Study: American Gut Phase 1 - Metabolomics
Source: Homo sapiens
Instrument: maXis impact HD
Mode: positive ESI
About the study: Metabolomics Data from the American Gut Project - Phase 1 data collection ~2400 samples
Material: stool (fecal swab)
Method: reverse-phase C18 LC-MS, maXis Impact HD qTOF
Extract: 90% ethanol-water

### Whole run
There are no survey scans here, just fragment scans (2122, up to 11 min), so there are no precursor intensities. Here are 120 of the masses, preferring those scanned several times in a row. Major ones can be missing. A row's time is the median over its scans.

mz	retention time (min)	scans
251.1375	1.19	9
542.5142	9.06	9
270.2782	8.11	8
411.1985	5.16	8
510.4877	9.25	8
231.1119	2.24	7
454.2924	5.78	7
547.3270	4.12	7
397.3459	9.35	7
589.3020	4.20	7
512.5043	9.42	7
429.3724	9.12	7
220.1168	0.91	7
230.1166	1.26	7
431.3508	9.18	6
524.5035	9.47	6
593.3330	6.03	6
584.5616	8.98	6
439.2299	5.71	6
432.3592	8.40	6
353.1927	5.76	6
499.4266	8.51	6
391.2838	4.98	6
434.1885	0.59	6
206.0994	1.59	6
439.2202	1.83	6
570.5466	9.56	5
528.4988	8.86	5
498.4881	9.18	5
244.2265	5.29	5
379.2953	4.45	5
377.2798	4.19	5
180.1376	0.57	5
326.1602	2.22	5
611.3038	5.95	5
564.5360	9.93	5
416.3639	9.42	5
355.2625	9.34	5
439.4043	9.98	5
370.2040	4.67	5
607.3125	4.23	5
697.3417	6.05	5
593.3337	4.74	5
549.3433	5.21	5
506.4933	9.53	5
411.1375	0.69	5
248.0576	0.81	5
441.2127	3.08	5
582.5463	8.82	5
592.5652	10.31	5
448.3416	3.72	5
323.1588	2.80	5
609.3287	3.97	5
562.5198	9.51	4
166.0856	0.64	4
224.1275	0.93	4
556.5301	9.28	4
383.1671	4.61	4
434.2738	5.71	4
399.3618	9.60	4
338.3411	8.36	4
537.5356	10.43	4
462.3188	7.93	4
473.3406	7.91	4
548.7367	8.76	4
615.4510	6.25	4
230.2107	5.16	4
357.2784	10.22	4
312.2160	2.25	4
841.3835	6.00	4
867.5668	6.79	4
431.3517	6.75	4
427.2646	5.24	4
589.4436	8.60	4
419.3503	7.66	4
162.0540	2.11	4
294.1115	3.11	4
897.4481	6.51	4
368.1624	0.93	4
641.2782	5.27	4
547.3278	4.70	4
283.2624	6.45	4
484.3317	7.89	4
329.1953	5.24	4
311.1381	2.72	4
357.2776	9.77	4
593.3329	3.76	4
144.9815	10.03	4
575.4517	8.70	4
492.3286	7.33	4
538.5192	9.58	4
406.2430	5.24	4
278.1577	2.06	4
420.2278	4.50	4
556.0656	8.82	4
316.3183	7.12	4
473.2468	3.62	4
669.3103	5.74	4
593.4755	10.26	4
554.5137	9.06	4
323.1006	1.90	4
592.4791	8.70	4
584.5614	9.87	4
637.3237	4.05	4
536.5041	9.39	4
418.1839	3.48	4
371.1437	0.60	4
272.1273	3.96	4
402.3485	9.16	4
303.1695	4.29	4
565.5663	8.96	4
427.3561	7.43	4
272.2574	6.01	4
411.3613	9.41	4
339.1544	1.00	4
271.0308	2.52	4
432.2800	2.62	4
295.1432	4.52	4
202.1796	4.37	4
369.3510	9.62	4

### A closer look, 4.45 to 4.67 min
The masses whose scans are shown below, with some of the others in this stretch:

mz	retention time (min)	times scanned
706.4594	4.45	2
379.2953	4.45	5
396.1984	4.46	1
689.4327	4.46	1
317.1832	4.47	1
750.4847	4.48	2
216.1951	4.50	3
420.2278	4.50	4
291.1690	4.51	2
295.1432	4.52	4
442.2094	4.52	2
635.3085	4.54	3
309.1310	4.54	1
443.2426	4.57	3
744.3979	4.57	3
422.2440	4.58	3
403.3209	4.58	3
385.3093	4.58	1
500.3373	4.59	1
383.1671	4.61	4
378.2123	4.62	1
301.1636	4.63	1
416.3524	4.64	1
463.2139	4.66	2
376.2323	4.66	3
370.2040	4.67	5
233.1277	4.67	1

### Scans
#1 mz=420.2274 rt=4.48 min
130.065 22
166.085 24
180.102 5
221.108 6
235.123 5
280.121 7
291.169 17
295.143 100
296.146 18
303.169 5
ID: Tentative composition C25H30N3O3+.
Fragment ions:
- 303.169: C17H23N2O3+
- 295.143: C18H19N2O2+
- 291.169: C16H23N2O3+
- 235.123: C16H15N2+
- 221.108: C15H13N2+
- 180.102: C10H14NO2+
- 166.085: C9H12NO2+
- 130.065: C9H8N+

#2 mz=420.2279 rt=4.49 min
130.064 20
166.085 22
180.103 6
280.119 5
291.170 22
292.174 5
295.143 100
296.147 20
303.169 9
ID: Tentative composition C25H30N3O3+.
Fragment ions:
- 303.169: C17H23N2O3+
- 295.143: C18H19N2O2+
- 291.170: C16H23N2O3+
- 180.103: C10H14NO2+
- 166.085: C9H12NO2+
- 130.064: C9H8N+

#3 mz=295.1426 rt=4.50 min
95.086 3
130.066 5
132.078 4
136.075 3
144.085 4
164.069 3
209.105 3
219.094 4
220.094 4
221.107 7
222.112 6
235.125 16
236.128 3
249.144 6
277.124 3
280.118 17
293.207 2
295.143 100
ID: Tentative composition C18H19N2O2+.

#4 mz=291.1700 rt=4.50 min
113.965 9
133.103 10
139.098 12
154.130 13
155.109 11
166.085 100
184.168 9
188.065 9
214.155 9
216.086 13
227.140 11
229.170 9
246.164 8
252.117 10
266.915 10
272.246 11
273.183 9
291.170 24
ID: Ion C16H23N2O3+, likely [M+H]+ of C16H22N2O3; structure open.
Fragment ions:
- 291.170: C16H23N2O3+ (precursor)
- 229.170: C15H21N2+ (loss of CH2O3)
- 227.140: C11H19N2O3+ (loss of C5H4)
- 166.085: C9H12NO2+

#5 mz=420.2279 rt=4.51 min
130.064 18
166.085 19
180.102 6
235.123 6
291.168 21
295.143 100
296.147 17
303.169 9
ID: Tentative composition C25H30N3O3+.
Fragment ions:
- 303.169: C17H23N2O3+
- 295.143: C18H19N2O2+
- 291.168: C16H23N2O3+
- 235.123: C16H15N2+
- 180.102: C10H14NO2+
- 166.085: C9H12NO2+
- 130.064: C9H8N+

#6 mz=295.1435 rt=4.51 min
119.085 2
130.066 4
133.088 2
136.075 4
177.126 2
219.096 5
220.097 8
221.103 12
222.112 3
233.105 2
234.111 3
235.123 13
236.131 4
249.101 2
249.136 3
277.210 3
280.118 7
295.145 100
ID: Ion C18H19N2O2+, likely [M+H]+ of C18H18N2O2; structure open.

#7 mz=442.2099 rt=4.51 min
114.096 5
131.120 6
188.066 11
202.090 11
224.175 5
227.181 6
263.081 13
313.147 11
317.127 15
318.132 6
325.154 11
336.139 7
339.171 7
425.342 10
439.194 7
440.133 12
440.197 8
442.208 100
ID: Tentative composition C25H29N3NaO3+. This ion alone may not settle the call.

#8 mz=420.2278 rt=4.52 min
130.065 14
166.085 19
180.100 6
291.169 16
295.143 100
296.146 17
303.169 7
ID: Tentative composition C25H30N3O3+.
Fragment ions:
- 303.169: C17H23N2O3+
- 295.143: C18H19N2O2+
- 291.169: C16H23N2O3+
- 180.100: C10H14NO2+
- 166.085: C9H12NO2+
- 130.065: C9H8N+

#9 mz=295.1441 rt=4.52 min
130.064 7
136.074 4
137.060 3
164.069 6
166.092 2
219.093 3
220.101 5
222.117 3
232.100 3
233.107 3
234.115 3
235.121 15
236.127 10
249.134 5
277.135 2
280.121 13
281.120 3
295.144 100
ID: The ion is C18H19N2O2+.
Fragment ions:
- 295.144: C18H19N2O2+ (precursor)
- 235.121: C16H15N2+ (loss of C2H4O2)
- 233.107: C16H13N2+ (loss of C2H6O2)
- 164.069: C9H10NO2+
- 137.060: C8H9O2+
- 130.064: C9H8N+

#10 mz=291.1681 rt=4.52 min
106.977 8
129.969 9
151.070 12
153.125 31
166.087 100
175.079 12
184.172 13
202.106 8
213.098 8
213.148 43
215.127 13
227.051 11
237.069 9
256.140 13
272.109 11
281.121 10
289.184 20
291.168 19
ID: Ion C16H23N2O3+, likely [M+H]+ of C16H22N2O3; structure open. This scan alone may not settle the call.
Fragment ions:
- 291.168: C16H23N2O3+ (precursor)
- 213.148: C12H21O3+ (loss of C4H2N2)
- 166.087: C9H12NO2+

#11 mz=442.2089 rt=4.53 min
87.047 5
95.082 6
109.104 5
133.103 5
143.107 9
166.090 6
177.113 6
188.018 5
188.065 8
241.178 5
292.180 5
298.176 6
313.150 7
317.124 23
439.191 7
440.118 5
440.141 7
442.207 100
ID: Ion C25H29N3NaO3+, likely [M+Na]+ of C25H29N3O3; structure open. This ion alone may not settle the call.
Fragment ions:
- 442.207: C25H29N3NaO3+ (precursor)
- 317.124: C18H18N2NaO2+
- 313.150: C16H22N2NaO3+
- 298.176: C17H25NNaO2+
- 143.107: C8H15O2+

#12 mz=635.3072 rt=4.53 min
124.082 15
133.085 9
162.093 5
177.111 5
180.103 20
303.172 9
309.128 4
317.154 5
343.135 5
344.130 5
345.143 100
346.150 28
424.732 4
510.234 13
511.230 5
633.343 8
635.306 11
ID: Tentative composition C34H43N4O8+. This spectrum alone may not be enough to confirm it.
Fragment ions:
- 635.306: C34H43N4O8+ (precursor)
- 511.230: C29H35O8+
- 346.150: C15H24NO8+
- 345.143: C18H21N2O5+
- 343.135: C16H23O8+
- 317.154: C22H21O2+
- 303.172: C22H23O+

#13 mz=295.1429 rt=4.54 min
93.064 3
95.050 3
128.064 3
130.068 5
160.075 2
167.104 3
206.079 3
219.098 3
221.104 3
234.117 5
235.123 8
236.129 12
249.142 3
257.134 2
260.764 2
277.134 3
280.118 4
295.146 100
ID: Losses from the precursor: C2H4O2 to 235.123. Small ions: 95.050 C6H7O+. Formula: undetermined. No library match.

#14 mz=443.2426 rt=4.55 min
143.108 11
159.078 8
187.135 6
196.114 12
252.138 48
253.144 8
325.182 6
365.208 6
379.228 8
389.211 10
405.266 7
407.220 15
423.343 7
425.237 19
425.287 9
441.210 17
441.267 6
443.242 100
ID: Tentative composition C26H35O6+.

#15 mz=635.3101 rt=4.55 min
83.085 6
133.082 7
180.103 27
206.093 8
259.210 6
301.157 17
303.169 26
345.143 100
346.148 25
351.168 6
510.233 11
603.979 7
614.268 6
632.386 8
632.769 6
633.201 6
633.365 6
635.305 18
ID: Small ions: 83.085 C6H11+. Formula: undetermined. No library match.

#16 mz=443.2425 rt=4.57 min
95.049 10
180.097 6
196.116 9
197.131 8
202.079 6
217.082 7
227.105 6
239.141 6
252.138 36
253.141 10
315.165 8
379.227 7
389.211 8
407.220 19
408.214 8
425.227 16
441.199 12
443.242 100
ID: Tentative composition C26H35O6+.

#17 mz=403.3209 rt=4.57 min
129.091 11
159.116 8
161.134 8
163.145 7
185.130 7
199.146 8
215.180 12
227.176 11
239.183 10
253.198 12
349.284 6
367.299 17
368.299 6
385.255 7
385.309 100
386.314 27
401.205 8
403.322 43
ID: The ion is C26H43O3+. This scan alone may not settle the call.
Fragment ions:
- 403.322: C26H43O3+ (precursor)
- 385.309: C26H41O2+ (loss of H2O)
- 367.299: C26H39O+ (loss of 2 H2O)
- 215.180: C16H23+
- 159.116: C12H15+
- 129.091: C7H13O2+

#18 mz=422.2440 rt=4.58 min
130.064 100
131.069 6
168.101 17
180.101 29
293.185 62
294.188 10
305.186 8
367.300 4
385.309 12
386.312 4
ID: Ion C25H32N3O3+, likely [M+H]+ of C25H31N3O3; structure open.
Fragment ions:
- 305.186: C17H25N2O3+
- 293.185: C16H25N2O3+
- 180.101: C10H14NO2+
- 168.101: C9H14NO2+
- 130.064: C9H8N+

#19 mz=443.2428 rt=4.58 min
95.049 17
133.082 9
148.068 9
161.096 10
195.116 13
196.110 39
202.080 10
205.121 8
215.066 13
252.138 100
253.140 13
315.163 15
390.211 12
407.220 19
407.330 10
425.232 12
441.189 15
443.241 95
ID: The ion is C26H35O6+. This scan alone may not settle the call.

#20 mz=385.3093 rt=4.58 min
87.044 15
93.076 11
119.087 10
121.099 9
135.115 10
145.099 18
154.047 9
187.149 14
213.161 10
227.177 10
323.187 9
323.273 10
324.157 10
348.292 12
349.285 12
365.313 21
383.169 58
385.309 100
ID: Tentative composition C26H41O2+. This scan alone may not settle the call.

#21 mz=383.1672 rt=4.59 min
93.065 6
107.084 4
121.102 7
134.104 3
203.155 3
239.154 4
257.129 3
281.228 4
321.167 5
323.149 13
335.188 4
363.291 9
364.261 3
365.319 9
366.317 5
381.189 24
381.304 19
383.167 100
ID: Tentative composition C17H28NaO8+.

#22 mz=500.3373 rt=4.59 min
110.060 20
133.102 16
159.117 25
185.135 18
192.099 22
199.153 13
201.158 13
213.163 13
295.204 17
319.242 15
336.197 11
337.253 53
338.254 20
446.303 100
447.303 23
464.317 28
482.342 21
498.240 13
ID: Tentative composition C30H46NO5+. Class: Steroids and steroid derivatives.
Fragment ions:
- 464.317: C30H42NO3+ (loss of 2 H2O)
- 446.303: C30H40NO2+ (loss of 3 H2O)
- 337.253: C24H33O+
- 319.242: C24H31+
- 295.204: C21H27O+
- 213.163: C16H21+
- 159.117: C12H15+
- 110.060: C6H8NO+
Candidates for C30H45NO5 [M+H]+, with the chance of each:
- CC(CCC(=O)Nc1ccc(O)cc1)C1CCC2C3C(O)CC4CC(O)CCC4(C)C3CC(O)C12C (0.21)
- CC(CCC(=O)Nc1cccc(O)c1)C1CCC2C3C(O)CC4CC(O)CCC4(C)C3CC(O)C12C (0.06)
- none of these (0.73)

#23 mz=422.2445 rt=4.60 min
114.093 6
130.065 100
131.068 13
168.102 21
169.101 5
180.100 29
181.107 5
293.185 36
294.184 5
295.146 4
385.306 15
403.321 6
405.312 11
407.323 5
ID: Ion C25H32N3O3+, likely [M+H]+ of C25H31N3O3; structure open.
Fragment ions:
- 295.146: C23H19+
- 294.184: C20H24NO+
- 293.185: C16H25N2O3+
- 180.100: C10H14NO2+
- 169.101: C13H13+
- 168.102: C9H14NO2+
- 130.065: C9H8N+

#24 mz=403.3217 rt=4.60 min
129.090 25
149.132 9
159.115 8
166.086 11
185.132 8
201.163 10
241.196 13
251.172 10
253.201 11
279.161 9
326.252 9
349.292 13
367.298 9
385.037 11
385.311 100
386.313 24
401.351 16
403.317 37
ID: Tentative composition C26H43O3+.
Fragment ions:
- 403.317: C26H43O3+ (precursor)
- 385.311: C26H41O2+ (loss of H2O)
- 367.298: C26H39O+ (loss of 2 H2O)
- 241.196: C18H25+
- 201.163: C15H21+
- 185.132: C14H17+
- 149.132: C11H17+
- 129.090: C7H13O2+

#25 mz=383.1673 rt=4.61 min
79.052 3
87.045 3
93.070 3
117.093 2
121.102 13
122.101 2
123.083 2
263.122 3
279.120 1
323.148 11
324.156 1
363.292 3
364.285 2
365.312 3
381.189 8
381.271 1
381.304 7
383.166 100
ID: Tentative composition C17H28NaO8+.

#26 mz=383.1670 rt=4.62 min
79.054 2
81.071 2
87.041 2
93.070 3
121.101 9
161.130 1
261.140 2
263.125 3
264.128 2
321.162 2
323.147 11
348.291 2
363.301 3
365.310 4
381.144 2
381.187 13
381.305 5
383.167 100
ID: Tentative composition C17H28NaO8+.

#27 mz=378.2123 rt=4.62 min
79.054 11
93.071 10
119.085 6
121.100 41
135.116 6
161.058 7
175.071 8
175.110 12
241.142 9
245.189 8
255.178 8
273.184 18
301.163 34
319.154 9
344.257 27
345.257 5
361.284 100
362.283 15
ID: Tentative composition C17H32NO8+. This scan alone may not settle the call. Much of the strong signal is not assigned to this ion.

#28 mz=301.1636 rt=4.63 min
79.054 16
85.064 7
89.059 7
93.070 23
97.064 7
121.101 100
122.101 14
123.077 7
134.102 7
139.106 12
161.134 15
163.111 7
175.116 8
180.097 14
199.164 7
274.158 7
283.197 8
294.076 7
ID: Ion C15H25O6+, likely [M+H]+ of C15H24O6; structure open.
Fragment ions:
- 163.111: C11H15O+
- 121.101: C9H13+
- 97.064: C6H9O+
- 93.070: C7H9+
- 89.059: C4H9O2+
- 85.064: C5H9O+
- 79.054: C6H7+

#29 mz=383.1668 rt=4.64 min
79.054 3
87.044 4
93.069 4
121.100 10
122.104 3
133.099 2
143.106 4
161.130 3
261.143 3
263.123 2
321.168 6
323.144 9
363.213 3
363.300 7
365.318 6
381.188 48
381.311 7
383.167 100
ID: Ion C17H28NaO8+, likely [M+Na]+ of C17H28O8; structure open.

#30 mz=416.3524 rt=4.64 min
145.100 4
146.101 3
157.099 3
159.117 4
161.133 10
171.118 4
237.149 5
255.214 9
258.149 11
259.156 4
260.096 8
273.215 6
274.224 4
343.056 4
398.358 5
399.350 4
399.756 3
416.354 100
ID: Tentative composition C27H46NO2+.

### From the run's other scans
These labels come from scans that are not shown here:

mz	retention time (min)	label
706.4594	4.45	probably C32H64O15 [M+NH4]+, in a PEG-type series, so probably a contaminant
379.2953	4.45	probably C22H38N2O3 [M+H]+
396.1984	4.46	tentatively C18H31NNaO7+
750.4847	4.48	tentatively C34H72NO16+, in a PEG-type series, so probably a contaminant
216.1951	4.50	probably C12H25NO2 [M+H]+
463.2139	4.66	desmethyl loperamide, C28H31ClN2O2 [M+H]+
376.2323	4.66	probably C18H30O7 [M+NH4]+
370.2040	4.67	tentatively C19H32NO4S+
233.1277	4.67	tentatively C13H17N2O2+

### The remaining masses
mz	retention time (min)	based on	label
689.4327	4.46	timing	probably [M+H]+ of the molecule that gives 706.4594 (C32H64O15), in a PEG-type series, so probably a contaminant
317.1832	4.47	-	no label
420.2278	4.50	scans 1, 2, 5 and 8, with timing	probably [M+H]+ of the molecule that gives 442.2094 (C25H29N3O3)
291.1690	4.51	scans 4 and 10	probably C16H22N2O3 [M+H]+
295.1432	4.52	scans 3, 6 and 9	probably C18H18N2O2 [M+H]+
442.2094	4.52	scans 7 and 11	probably C25H29N3O3 [M+Na]+
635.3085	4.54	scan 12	tentatively C34H43N4O8+
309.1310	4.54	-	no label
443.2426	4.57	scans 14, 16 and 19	tentatively C26H35O6+
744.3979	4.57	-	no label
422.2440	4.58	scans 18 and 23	probably C25H31N3O3 [M+H]+
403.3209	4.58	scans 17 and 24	probably C26H43O3+
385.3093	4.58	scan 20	tentatively C26H41O2+
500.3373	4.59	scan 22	tentatively C30H46NO5+
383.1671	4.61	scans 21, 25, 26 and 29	probably C17H28O8 [M+Na]+
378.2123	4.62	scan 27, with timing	probably [M+NH4]+ of the molecule that gives 383.1671 (C17H28O8)
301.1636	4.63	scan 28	probably C15H24O6 [M+H]+
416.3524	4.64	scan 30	tentatively C27H46NO2+

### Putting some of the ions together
- At 4.45 min, 2 masses probably come from one molecule, C32H64O15, in a PEG-type series, so probably a contaminant: 706.4594 [M+NH4]+ and 689.4327 [M+H]+.
- At 4.52 min, 2 masses probably come from one molecule, C25H29N3O3: 442.2094 [M+Na]+ and 420.2278 [M+H]+.
- At 4.61 min, 2 masses probably come from one molecule, C17H28O8: 383.1671 [M+Na]+ and 378.2123 [M+NH4]+.